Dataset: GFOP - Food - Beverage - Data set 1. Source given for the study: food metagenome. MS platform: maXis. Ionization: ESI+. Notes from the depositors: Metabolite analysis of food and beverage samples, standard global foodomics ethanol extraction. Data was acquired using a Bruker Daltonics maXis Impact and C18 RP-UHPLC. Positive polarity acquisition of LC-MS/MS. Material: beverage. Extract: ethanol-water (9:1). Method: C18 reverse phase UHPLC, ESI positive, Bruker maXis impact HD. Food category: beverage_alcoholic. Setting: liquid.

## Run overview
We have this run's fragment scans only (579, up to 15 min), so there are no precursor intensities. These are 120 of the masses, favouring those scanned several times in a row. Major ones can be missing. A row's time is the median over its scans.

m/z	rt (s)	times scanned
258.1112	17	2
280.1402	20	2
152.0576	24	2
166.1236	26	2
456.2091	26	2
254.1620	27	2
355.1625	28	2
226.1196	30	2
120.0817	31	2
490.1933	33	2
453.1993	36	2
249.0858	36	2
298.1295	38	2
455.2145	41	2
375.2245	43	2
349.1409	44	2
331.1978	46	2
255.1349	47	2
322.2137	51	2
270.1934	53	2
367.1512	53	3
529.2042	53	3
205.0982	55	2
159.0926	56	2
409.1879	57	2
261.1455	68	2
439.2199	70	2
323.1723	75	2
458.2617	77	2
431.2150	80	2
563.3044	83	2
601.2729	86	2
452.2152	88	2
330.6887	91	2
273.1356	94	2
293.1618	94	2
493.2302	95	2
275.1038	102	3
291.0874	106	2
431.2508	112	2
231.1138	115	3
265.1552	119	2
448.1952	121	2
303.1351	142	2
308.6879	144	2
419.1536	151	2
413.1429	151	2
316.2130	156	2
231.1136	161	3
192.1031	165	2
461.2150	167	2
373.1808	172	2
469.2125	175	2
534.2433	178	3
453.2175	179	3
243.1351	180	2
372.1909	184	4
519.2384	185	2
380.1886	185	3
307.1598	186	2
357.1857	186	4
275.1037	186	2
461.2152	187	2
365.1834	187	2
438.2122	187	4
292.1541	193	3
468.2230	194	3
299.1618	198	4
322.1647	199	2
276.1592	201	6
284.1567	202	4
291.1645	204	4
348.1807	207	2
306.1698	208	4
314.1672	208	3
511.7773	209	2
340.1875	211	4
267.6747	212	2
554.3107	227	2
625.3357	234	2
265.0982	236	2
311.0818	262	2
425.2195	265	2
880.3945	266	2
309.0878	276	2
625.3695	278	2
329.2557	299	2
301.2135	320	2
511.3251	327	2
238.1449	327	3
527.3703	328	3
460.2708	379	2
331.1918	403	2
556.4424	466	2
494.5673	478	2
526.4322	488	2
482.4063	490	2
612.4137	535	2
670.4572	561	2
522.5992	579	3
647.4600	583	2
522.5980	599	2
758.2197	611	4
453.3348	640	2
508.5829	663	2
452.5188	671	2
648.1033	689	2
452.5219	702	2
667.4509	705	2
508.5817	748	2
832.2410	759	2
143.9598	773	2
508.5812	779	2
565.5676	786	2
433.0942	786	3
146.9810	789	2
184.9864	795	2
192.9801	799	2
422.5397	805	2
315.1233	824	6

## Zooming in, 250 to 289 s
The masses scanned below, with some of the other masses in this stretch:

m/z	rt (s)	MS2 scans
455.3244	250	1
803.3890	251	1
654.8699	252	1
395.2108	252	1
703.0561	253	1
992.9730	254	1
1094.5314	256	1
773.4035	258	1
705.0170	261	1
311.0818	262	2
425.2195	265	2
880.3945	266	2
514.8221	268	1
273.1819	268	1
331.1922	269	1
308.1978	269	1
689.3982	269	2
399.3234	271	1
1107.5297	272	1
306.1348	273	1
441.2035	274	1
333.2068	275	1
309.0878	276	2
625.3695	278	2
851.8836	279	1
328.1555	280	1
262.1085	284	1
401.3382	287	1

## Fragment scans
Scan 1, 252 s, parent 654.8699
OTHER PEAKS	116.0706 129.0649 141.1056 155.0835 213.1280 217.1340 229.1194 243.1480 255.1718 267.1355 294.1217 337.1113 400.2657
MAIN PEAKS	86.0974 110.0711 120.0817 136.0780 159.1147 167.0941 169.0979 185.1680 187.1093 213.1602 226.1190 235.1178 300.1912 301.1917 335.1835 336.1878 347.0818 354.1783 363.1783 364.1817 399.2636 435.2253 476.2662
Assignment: By mass alone: 120.0817 C8H10N+, 116.0706 C5H10NO2+, 110.0711 C5H8N3+, 86.0974 C5H12N+.

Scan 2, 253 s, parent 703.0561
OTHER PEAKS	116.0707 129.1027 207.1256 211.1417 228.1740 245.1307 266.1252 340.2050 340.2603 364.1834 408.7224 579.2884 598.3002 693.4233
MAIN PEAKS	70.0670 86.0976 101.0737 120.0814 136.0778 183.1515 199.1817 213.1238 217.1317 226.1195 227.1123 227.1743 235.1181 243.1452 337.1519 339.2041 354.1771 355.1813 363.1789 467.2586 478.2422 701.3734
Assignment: By mass alone: 120.0814 C8H10N+, 116.0707 C5H10NO2+, 86.0976 C5H12N+.

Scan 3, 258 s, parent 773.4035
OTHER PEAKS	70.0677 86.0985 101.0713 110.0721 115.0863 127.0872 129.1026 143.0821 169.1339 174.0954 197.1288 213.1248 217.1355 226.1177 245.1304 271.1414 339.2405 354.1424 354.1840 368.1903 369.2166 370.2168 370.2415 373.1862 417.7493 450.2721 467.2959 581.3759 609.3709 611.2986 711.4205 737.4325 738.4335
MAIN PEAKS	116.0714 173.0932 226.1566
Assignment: By mass alone: 173.0932 C7H13N2O3+, 143.0821 C6H11N2O2+, 116.0714 C5H10NO2+, 101.0713 C4H9N2O+.

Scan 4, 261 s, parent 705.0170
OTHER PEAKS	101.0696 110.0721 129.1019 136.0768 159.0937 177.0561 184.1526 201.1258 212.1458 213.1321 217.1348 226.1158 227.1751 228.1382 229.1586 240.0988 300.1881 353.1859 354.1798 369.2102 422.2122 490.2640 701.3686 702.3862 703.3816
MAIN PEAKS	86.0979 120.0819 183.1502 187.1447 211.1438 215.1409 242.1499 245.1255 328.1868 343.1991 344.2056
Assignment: By mass alone: 136.0768 C8H10NO+, 120.0819 C8H10N+, 86.0979 C5H12N+.

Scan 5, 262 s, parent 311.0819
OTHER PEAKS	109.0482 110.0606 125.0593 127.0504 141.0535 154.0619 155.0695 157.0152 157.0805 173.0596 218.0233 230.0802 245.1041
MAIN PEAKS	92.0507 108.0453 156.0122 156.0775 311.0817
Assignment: Likely Sulfadimethoxine, COc1cc(NS(=O)(=O)c2ccc(N)cc2)nc(OC)n1 (C12H14N4O4S, [M+H]+). (p = 0.79). Class: Benzene and substituted derivatives.
Possible structures for C12H14N4O4S [M+H]+ (probability):
- Sulfadimethoxine, COc1cc(NS(=O)(=O)c2ccc(N)cc2)nc(OC)n1, p=79%
- sulphamoprine, COc1cc(OC)nc(NS(=O)(=O)c2ccc(N)cc2)n1, p=9%
- Sulfadoxine, COc1ncnc(NS(=O)(=O)c2ccc(N)cc2)c1OC, p=5%
- something else, p=7%
Peak formulas, by exact mass:
- 311.0817 precursor
- 245.1041 C12H13N4O2+ loss of H2O2S
- 218.0233 C6H8N3O4S+ loss of C6H7N
- 156.0775 C6H10N3O2+ loss of C6H5NO2S
- 156.0122 C6H6NO2S+ loss of C6H9N3O2
- 154.0619 C6H8N3O2+ loss of C6H7NO2S
- 108.0453 C6H6NO+
- 92.0507 C6H6N+

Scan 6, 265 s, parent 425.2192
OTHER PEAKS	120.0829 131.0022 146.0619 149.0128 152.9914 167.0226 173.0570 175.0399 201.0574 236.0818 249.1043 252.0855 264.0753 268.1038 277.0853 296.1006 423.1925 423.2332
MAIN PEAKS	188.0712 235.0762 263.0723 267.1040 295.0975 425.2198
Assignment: Ion C23H29N4O4+, likely [M+H]+ of C23H28N4O4; structure open. (p = 0.84).
Peak formulas, by exact mass:
- 425.2198 precursor
- 295.0975 C18H15O4+ loss of C5H14N4
- 277.0853 C16H11N3O2+•
- 267.1040 C17H15O3+ loss of C6H14N4O
- 263.0723 C17H11O3+ loss of C6H18N4O
- 249.1043 C16H13N2O+ loss of C7H16N2O3
- 235.0762 C16H11O2+ loss of C7H18N4O2
- 188.0712 C11H10NO2+
- 175.0399 C10H7O3+
- 173.0570 C6H9N2O4+
- 146.0619 C9H8NO+

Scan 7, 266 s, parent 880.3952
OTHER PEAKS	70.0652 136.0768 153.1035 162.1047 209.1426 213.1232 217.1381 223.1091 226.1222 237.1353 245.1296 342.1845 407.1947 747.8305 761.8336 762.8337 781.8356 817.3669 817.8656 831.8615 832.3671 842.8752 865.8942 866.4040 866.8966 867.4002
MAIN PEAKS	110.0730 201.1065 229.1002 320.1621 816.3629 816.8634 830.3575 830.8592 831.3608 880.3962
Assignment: By mass alone: 153.1035 C8H13N2O+, 136.0768 C8H10NO+, 70.0652 C4H8N+.

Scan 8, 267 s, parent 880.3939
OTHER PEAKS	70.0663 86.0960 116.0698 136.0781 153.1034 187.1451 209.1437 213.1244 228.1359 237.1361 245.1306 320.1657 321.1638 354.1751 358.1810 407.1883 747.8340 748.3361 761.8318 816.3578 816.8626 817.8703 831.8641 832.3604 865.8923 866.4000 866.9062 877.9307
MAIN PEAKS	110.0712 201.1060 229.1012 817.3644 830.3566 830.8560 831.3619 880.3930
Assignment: By mass alone: 153.1034 C8H13N2O+, 110.0712 C5H8N3+, 70.0663 C4H8N+.

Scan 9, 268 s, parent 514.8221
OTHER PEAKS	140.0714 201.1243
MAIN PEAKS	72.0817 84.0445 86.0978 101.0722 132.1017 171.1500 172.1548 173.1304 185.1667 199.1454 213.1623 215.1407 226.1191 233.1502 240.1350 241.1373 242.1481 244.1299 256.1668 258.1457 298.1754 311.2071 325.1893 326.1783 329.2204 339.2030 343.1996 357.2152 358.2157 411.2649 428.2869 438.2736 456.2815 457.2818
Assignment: By mass alone: 101.0722 C4H9N2O+, 86.0978 C5H12N+, 84.0445 C4H6NO+, 72.0817 C4H10N+.

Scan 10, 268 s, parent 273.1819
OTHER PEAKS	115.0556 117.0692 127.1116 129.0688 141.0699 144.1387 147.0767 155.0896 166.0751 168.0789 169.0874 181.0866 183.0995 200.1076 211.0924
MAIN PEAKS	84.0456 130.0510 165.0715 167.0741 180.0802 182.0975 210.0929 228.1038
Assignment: The ion is C13H25N2O4+. Much of the strong signal is not assigned to this ion.

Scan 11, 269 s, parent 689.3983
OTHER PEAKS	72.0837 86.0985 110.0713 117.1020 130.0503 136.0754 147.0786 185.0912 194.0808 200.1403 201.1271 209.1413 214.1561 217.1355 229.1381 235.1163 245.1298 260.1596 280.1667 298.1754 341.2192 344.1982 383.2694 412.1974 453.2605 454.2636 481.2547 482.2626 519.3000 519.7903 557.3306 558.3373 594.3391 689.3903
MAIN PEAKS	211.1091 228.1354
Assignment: By mass alone: 130.0503 C5H8NO3+, 110.0713 C5H8N3+.

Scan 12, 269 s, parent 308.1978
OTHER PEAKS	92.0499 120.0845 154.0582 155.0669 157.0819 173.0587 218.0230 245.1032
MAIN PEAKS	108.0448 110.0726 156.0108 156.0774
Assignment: By mass alone: 156.0774 C6H10N3O2+, 92.0499 C6H6N+. Formula candidates: C16H26N3O3+, score 0.46.

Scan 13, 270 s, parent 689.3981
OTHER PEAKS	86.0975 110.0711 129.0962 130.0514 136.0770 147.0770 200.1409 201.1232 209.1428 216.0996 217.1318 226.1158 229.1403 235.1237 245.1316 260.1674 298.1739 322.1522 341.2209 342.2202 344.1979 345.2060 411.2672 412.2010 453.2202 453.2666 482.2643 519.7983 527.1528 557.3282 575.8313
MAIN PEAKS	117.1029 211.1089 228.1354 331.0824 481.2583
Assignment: By mass alone: 147.0770 C5H11N2O3+, 136.0770 C8H10NO+, 130.0514 C5H8NO3+, 117.1029 C5H13N2O+, 110.0711 C5H8N3+, 86.0975 C5H12N+.

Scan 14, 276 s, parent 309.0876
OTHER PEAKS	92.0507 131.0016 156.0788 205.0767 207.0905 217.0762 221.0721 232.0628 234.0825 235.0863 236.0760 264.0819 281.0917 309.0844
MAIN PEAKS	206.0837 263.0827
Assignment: Likely Flazin, O=C(O)c1cc2c([nH]c3ccccc32)c(-c2ccc(CO)o2)n1 (C17H12N2O4, [M+H]+). (p = 0.81). Class: Harmala alkaloids.
Possible structures for C17H12N2O4 [M+H]+ (probability):
- Flazin, O=C(O)c1cc2c([nH]c3ccccc32)c(-c2ccc(CO)o2)n1, p=81%
- something else, p=19%
Peak formulas, by exact mass:
- 263.0827 C16H11N2O2+ loss of CH2O2

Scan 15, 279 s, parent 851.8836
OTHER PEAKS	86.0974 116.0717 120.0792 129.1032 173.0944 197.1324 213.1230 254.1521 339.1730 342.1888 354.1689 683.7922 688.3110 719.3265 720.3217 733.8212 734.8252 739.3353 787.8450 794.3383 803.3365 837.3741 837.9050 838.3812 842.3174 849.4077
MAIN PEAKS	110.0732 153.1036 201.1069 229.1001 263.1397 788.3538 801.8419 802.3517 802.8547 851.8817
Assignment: By mass alone: 153.1036 C8H13N2O+, 129.1032 C6H13N2O+, 116.0717 C5H10NO2+, 86.0974 C5H12N+.

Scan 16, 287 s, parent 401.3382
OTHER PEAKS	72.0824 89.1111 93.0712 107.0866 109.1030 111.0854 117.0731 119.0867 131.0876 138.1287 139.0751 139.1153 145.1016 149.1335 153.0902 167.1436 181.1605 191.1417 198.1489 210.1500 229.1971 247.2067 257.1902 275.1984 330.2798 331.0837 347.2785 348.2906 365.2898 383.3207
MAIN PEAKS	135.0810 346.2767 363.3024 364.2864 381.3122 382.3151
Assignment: By mass alone: 149.1335 C11H17+, 138.1287 C9H16N+, 119.0867 C9H11+, 93.0712 C7H9+. Formula candidates: C22H45N2O4+, score 0.33.

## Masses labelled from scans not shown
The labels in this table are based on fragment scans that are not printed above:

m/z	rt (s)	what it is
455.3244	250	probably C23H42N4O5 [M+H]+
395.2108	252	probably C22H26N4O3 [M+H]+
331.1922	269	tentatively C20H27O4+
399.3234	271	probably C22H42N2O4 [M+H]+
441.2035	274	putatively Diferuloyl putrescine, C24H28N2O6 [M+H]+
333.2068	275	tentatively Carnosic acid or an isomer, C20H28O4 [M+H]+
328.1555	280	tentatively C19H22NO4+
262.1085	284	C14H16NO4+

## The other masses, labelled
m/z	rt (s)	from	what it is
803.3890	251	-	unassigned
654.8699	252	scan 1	unassigned
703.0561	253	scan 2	unassigned
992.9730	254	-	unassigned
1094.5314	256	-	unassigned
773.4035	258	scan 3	unassigned
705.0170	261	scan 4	unassigned
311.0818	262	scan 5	likely Sulfadimethoxine, C12H14N4O4S [M+H]+, often an added standard
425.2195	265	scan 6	probably C23H28N4O4 [M+H]+
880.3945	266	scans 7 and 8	unassigned
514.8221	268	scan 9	unassigned
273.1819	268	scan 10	probably C13H25N2O4+ (the spectrum may be mixed)
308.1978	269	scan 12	unassigned
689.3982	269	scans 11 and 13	unassigned
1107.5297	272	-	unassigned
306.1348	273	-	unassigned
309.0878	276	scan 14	likely Flazin, C17H12N2O4 [M+H]+
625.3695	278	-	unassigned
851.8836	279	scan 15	unassigned
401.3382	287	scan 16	unassigned